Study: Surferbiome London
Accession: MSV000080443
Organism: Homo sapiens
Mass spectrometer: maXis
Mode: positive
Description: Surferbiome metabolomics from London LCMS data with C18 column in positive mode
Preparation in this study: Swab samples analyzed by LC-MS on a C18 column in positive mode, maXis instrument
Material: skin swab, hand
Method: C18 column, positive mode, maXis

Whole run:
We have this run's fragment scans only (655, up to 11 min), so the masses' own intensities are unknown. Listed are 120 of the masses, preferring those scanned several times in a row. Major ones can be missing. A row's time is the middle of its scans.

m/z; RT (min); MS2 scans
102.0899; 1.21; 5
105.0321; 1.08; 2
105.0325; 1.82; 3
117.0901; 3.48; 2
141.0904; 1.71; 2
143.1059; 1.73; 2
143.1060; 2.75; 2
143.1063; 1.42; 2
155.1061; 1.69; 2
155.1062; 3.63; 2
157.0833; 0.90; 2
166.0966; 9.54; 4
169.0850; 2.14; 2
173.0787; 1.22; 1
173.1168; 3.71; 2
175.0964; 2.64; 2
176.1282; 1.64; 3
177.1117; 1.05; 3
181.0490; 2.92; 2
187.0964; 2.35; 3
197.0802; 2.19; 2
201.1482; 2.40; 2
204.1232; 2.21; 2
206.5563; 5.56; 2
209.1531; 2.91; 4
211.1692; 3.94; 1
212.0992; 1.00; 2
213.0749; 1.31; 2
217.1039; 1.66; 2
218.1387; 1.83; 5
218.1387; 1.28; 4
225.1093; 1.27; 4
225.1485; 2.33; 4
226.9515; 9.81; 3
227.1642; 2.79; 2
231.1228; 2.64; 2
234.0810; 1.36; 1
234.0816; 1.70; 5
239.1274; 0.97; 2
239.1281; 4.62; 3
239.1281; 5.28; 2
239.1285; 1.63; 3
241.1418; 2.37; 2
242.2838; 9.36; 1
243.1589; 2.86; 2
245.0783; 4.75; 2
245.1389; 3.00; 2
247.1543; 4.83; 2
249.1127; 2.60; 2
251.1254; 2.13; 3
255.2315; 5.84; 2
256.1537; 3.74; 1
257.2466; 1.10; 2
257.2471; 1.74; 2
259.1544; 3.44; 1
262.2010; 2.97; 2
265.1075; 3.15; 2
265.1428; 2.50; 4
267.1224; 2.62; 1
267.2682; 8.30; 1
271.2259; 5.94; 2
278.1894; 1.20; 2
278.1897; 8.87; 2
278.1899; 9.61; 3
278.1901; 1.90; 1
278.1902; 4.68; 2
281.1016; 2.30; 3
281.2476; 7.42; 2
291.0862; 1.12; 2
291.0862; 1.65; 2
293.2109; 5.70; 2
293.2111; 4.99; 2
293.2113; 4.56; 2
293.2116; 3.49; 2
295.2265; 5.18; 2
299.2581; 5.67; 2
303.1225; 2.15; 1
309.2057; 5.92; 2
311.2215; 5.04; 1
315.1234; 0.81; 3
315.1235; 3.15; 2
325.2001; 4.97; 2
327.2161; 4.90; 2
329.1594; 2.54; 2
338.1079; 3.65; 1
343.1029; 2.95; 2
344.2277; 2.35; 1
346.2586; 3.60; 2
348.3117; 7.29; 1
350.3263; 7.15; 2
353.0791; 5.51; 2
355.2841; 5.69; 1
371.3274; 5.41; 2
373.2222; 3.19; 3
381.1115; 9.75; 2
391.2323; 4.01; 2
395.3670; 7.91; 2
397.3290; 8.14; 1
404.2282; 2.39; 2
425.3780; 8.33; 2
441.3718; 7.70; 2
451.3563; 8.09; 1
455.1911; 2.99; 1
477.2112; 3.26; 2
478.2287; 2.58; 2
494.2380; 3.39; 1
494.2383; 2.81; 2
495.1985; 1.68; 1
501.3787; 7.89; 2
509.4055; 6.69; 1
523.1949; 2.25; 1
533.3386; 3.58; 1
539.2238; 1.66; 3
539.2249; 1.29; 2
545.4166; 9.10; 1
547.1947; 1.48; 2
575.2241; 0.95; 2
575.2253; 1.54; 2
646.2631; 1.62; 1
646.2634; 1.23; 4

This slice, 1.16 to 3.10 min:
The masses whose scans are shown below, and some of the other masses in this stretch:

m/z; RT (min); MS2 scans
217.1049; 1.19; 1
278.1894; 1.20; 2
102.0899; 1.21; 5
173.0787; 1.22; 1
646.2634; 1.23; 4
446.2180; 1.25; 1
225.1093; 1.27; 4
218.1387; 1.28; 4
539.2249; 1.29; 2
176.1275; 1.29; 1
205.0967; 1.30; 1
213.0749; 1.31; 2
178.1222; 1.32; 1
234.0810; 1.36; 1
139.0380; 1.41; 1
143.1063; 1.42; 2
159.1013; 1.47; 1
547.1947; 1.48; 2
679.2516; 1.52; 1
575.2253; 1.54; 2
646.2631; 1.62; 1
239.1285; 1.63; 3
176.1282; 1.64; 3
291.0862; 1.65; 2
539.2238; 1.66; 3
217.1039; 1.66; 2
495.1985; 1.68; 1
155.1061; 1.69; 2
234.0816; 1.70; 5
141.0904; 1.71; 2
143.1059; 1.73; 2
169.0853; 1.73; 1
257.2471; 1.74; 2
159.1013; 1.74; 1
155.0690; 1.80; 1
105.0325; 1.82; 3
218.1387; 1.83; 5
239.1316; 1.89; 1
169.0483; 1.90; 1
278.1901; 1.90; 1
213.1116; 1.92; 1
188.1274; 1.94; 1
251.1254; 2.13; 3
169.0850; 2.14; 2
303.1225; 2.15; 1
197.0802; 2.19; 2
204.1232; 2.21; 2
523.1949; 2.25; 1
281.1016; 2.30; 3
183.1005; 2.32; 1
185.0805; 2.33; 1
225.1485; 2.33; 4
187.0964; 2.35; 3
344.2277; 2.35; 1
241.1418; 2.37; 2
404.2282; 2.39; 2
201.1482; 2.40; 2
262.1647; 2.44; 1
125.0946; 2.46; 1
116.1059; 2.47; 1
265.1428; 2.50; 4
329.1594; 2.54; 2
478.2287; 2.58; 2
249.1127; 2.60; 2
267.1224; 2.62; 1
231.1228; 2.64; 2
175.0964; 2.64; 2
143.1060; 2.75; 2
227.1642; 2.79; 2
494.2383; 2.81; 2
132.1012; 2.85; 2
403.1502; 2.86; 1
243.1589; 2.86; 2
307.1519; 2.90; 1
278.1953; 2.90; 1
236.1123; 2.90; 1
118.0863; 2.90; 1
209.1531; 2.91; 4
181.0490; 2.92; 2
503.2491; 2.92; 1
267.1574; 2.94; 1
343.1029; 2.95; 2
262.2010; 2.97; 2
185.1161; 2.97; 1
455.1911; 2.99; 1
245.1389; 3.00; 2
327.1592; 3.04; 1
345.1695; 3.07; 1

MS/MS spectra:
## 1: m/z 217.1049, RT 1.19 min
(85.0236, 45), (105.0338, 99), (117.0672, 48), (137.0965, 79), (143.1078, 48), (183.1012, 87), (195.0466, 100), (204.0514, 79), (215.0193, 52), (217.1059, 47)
No annotation.

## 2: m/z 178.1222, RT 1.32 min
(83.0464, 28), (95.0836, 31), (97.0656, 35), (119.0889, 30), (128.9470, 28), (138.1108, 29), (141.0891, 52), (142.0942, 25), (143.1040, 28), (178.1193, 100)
No annotation.

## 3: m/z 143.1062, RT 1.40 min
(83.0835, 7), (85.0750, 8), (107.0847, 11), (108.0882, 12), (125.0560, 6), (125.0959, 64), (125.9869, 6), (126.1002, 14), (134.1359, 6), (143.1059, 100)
Composition C8H15O2+; not identified further.
Peak formulas, by exact mass: m/z 107.0847 C8H11+ loss of 2 H2O | m/z 125.0959 C8H13O+ loss of H2O | m/z 143.1059 precursor
Chance of each structure for C8H14O2 [M+H]+: CCCC1CCCC(=O)O1 24% | gamma-Octanolactone, CCCCC1CCC(=O)O1 9% | 6,7-dimethyloxepan-2-one, CC1CCCC(=O)OC1C 6% | other 61%

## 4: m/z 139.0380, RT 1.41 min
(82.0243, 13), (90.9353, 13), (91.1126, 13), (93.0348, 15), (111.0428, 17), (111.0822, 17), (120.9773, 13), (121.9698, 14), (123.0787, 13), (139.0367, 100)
Mass differences fit CO to 111.0428.

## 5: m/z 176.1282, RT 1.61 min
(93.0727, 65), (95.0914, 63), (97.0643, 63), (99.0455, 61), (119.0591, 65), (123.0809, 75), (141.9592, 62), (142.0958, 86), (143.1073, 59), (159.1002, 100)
Composition C8H18NO3+; not identified further. Much of the strong signal is not assigned to this ion.

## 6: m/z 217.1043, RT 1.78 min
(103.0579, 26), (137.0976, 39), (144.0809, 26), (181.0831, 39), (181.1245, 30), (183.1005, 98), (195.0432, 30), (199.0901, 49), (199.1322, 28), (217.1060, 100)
Mass differences fit 2 H2O to 181.0831.

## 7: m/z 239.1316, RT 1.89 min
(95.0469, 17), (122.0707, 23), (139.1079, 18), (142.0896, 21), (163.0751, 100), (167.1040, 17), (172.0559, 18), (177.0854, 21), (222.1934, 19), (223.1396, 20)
Unknown.

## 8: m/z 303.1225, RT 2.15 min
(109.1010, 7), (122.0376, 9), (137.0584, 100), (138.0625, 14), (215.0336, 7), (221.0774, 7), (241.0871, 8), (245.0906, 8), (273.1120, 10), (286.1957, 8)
Composition C17H19O5+; not identified further.
Peak formulas, by exact mass: m/z 109.1010 C8H13+ loss of C9H6O5 | m/z 137.0584 C8H9O2+ loss of C9H10O3 | m/z 215.0336 C12H7O4+ loss of C5H12O | m/z 273.1120 C16H17O4+ loss of CH2O
Chance of each structure for C17H18O5 [M+H]+: COc1ccc(CCC(=O)c2c(O)cc(C)cc2O)cc1O 9% | COC1=CC(=O)C(C(C)Cc2ccc(OC)c(O)c2)=CC1=O 3% | other 88%

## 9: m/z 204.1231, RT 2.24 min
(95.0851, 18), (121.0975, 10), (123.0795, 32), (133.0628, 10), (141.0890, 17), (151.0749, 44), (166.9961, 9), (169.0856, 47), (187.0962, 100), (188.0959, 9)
Composition C9H18NO4+; not identified further.
Peak formulas, by exact mass: m/z 95.0851 C7H11+ loss of C2H7NO4 | m/z 123.0795 C8H11O+ | m/z 151.0749 C9H11O2+ loss of 2 H2O + NH3 | m/z 169.0856 C9H13O3+ loss of H2O + NH3 | m/z 187.0962 C9H15O4+ loss of NH3

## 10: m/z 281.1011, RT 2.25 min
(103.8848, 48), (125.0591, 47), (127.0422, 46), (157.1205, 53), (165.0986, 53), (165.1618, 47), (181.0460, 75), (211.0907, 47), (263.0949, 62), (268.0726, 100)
Ion formula probably C14H17O6+. This scan alone may not settle the call. Much of the strong signal is not assigned to this ion.

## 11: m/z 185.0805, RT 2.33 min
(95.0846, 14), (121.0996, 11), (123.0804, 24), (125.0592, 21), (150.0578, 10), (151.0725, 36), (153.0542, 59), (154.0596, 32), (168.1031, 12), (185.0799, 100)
Composition C9H13O4+; not identified further. May be an in-source fragment.

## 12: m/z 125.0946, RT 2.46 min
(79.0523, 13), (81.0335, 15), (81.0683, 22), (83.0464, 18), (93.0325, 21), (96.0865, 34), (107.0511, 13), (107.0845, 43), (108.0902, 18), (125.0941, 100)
Mass differences fit H2O to 107.0845, C3H6 to 83.0464, C2H6O to 79.0523. Fragments with one fitting formula: 107.0845 C8H11+, 81.0335 C5H5O+.

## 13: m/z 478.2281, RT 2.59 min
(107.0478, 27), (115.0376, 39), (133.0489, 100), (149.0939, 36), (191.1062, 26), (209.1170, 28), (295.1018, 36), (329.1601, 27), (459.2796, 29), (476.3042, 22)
Composition C21H36NO11+; not identified further.
Peak formulas, by exact mass: m/z 107.0478 C7H7O+ | m/z 115.0376 C5H7O3+ | m/z 133.0489 C5H9O4+ | m/z 191.1062 C12H15O2+ | m/z 209.1170 C12H17O3+ | m/z 295.1018 C11H19O9+ loss of C10H17NO2

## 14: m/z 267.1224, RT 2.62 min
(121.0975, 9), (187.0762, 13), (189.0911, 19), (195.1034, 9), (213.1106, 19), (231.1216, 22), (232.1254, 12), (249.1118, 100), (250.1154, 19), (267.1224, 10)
Composition C14H19O5+; not identified further.
Peak formulas, by exact mass: m/z 189.0911 C12H13O2+ loss of C2H6O3 | m/z 213.1106 C11H17O4+ loss of C3H2O | m/z 249.1118 C14H17O4+ loss of H2O | m/z 267.1224 precursor

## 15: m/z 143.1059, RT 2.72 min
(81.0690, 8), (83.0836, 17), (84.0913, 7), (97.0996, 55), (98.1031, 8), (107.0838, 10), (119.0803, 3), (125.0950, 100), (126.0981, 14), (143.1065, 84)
Likely formula C8H14O2 ([M+H]+, ion C8H15O2+). This scan alone may not settle the call.
Peak formulas, by exact mass: m/z 81.0690 C6H9+ loss of C2H6O2 | m/z 125.0950 C8H13O+ loss of H2O | m/z 143.1065 precursor
Chance of each structure for C8H14O2 [M+H]+: gamma-Octanolactone, CCCCC1CCC(=O)O1 8% | 3,6-Octanedione, CCC(=O)CCC(=O)CC 3% | 6-methylheptane-2,5-dione, CC(=O)CCC(=O)C(C)C 3% | 3-methylheptane-2,6-dione, CC(=O)CCC(C)C(C)=O 3% | 2,5-Octanedione, CCCC(=O)CCC(C)=O 3% | other 80%

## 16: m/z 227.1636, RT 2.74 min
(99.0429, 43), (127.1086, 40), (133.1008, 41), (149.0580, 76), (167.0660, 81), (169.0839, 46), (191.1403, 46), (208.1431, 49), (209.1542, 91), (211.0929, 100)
Composition C13H23O3+; not identified further. This scan alone may not settle the call. Much of the strong signal is not assigned to this ion.

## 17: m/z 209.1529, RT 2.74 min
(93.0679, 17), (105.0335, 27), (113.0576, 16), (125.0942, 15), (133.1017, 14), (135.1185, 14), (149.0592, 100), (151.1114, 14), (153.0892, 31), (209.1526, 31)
Composition C13H21O2+; not identified further. This scan alone may not settle the call. Much of the strong signal is not assigned to this ion.

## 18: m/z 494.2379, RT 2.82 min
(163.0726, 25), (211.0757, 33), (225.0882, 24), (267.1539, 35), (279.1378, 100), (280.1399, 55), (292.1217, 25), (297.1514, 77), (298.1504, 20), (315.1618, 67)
Composition C25H36NO9+; not identified further. This scan alone may not settle the call.

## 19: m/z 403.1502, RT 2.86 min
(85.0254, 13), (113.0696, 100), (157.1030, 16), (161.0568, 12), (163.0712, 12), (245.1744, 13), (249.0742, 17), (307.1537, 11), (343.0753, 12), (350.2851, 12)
Not annotated.

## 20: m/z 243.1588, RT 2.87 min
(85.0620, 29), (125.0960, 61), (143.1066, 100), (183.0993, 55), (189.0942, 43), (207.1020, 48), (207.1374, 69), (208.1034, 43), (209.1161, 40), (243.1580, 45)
Ion formula probably C13H23O4+. Much of the strong signal is not assigned to this ion.

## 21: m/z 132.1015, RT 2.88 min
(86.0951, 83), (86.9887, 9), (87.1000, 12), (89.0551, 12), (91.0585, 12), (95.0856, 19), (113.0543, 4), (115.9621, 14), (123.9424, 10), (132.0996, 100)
Mass differences fit CH2O2 to 86.0951. Fragments with one fitting formula: 86.0951 C5H12N+. Commonly read as 86.0951 (leucine or isoleucine immonium), though other structures fit. Ranked ion formulas (unconfirmed): C6H14NO2+ 0.14.

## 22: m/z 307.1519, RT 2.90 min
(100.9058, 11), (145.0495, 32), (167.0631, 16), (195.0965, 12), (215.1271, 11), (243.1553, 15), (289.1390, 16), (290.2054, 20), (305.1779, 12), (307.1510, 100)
Ion formula probably C15H24NaO5+.

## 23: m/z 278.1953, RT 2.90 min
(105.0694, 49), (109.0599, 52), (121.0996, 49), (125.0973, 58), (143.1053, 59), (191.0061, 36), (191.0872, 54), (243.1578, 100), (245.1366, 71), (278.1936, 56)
Mass differences fit H2O + NH3 to 243.1578.

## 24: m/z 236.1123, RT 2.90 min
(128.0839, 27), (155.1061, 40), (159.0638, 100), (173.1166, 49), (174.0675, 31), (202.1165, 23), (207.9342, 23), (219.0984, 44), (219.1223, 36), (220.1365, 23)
Ion formula probably C9H18NO6+. This scan alone may not settle the call. Much of the strong signal is not assigned to this ion.

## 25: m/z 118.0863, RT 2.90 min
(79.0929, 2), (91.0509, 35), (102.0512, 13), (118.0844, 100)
Composition C5H12NO2+; not identified further.

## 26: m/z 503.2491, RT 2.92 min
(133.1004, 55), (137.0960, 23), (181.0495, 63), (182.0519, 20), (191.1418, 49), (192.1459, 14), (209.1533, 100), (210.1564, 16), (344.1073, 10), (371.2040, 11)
Likely formula C24H38O11 ([M+H]+, ion C24H39O11+). Class: Fatty Acyls.
Peak formulas, by exact mass: m/z 133.1004 C10H13+ | m/z 137.0960 C9H13O+ | m/z 181.0495 C9H9O4+ | m/z 191.1418 C13H19O+ | m/z 209.1533 C13H21O2+ | m/z 344.1073 C15H20O9+• | m/z 371.2040 C19H31O7+ loss of C5H8O4
Chance of each structure for C24H38O11 [M+H]+: CC1=C(C=CC(C)OC2OC(COC3OCC(O)C(O)C3O)C(O)C(O)C2O)C(C)(C)CC(=O)C1 16% | other 84%

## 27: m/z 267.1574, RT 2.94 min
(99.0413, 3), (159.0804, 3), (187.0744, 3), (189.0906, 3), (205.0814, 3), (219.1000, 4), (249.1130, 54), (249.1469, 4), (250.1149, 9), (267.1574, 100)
Ion formula probably C15H23O4+. This scan alone may not settle the call.

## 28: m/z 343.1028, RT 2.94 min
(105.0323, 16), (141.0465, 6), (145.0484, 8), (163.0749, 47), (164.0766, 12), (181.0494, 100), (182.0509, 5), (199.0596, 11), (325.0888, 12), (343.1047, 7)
Composition C15H19O9+; not identified further.
Peak formulas, by exact mass: m/z 105.0323 C7H5O+ | m/z 145.0484 C6H9O4+ loss of C9H10O5 | m/z 163.0749 C10H11O2+ loss of C5H8O7 | m/z 181.0494 C9H9O4+ loss of C6H10O5 | m/z 199.0596 C9H11O5+ loss of C6H8O4 | m/z 325.0888 C15H17O8+ loss of H2O | m/z 343.1047 precursor

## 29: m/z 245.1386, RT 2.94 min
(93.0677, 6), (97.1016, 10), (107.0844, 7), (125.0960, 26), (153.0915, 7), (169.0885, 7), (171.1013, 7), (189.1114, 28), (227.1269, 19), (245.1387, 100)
Composition C12H21O5+; not identified further.

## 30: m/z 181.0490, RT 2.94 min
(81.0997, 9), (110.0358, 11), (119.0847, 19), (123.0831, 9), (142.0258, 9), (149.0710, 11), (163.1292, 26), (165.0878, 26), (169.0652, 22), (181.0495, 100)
Ion formula probably C9H9O4+. This scan alone may not settle the call.

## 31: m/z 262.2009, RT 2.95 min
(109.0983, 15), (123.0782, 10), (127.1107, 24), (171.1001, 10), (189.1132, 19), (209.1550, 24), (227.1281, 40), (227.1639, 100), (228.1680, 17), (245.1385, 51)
Ion formula probably C13H28NO4+. This scan alone may not settle the call.

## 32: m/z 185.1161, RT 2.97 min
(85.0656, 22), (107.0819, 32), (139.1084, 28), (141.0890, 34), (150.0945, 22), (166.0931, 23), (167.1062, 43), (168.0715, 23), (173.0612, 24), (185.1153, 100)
Ion formula probably C10H17O3+. The call may need more than this one scan. Much of the strong signal is not assigned to this ion.

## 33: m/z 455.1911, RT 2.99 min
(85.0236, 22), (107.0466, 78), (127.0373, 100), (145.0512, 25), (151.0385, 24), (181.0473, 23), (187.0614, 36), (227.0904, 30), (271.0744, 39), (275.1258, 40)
Mass differences fit C6H12O6 to 275.1258.

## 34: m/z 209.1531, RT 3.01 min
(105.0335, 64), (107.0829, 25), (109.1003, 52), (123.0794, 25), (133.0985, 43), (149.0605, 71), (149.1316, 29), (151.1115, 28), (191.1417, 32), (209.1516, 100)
Ion formula probably C13H21O2+.

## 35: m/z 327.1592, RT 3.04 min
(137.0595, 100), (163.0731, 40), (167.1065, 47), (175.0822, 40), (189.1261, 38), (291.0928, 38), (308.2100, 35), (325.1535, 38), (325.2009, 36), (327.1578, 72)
Composition C20H23O4+; not identified further. Much of the strong signal is not assigned to this ion.

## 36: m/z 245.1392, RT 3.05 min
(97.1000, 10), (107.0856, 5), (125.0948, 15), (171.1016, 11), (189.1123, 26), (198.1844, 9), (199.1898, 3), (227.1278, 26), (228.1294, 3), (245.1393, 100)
Mass differences fit H2O to 227.1278. Ranked ion formulas (unconfirmed): C12H21O5+ 0.78; C13H17N4O+ 0.21. If right, neutral C12H20O5, [M+H]+. Assuming C12H21O5+: assigned product ions: 227.1278 C12H19O4+, 189.1123 C9H17O4+, 171.1016 C9H15O3+, 125.0948 C8H13O+, 107.0856 C8H11+, 97.1000 C7H13+.

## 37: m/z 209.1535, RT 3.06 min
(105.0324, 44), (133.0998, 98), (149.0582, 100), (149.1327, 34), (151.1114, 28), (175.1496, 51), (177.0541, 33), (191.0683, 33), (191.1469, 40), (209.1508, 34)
Composition C13H21O2+; not identified further. Much of the strong signal is not assigned to this ion.

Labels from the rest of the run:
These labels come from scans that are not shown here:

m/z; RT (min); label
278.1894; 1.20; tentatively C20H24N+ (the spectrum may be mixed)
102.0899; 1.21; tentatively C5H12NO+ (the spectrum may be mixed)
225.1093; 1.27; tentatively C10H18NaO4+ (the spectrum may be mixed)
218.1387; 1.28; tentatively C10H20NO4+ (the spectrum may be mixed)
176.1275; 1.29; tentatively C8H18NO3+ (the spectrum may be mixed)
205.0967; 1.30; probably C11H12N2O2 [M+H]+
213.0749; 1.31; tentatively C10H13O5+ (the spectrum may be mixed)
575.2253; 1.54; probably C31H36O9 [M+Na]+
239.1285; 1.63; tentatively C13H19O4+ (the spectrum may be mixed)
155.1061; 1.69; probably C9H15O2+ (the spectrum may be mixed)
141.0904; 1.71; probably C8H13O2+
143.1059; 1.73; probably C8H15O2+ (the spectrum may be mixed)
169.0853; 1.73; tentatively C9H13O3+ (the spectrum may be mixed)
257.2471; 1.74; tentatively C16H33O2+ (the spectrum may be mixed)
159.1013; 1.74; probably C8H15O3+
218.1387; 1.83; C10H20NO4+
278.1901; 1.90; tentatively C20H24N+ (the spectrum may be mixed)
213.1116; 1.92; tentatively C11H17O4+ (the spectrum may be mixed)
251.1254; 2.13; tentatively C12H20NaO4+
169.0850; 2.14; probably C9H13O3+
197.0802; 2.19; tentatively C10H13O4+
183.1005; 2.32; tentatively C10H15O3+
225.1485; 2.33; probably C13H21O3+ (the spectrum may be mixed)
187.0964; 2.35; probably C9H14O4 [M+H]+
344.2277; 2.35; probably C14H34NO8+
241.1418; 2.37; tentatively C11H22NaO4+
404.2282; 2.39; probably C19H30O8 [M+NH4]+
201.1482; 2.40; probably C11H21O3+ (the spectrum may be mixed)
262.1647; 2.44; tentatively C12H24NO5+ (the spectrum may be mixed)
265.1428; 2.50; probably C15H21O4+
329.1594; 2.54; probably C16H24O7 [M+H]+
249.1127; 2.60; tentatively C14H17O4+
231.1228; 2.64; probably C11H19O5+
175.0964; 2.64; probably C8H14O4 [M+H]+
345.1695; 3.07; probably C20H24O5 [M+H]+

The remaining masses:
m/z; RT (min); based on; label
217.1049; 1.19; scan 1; unlabelled
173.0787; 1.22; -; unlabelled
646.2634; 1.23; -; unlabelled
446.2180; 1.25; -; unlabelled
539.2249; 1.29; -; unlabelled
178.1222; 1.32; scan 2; unlabelled
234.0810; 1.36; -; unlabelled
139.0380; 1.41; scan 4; unlabelled
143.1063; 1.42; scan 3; C8H15O2+
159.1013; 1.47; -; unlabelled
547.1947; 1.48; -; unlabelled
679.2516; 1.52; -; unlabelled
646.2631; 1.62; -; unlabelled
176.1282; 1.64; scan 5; probably C8H18NO3+ (the spectrum may be mixed)
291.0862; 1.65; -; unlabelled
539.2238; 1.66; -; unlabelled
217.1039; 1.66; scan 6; unlabelled
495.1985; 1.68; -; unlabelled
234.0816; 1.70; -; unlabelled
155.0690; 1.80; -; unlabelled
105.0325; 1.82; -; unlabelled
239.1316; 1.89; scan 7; unlabelled
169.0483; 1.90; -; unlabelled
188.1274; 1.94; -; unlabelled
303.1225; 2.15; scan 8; C17H19O5+
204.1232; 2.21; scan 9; C9H18NO4+
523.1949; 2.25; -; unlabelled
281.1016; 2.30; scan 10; tentatively C14H17O6+ (the spectrum may be mixed)
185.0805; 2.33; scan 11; probably C9H13O4+
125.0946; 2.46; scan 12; unlabelled
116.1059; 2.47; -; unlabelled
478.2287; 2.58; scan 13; C21H36NO11+
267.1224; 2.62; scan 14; C14H19O5+
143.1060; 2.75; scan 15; probably C8H14O2 [M+H]+
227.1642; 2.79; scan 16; probably C13H23O3+ (the spectrum may be mixed)
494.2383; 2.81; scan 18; probably C25H36NO9+
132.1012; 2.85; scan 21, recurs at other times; unlabelled (perhaps background, or a peak's tail)
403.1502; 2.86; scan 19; unlabelled
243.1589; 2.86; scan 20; tentatively C13H23O4+ (the spectrum may be mixed)
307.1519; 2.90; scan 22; tentatively C15H24NaO5+
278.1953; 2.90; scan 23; unlabelled
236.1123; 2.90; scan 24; tentatively C9H18NO6+ (the spectrum may be mixed)
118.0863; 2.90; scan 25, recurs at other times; probably C5H12NO2+ (perhaps background, or a peak's tail)
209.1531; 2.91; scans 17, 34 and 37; probably C13H21O2+ (the spectrum may be mixed)
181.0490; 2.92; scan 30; tentatively C9H9O4+
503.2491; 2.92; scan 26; probably C24H38O11 [M+H]+
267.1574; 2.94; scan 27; tentatively C15H23O4+
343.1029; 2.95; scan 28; C15H19O9+
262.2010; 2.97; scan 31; tentatively C13H28NO4+
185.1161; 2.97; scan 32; tentatively C10H17O3+ (the spectrum may be mixed)
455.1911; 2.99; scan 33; unlabelled
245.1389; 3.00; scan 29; probably C12H21O5+
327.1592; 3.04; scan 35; probably C20H23O4+ (the spectrum may be mixed)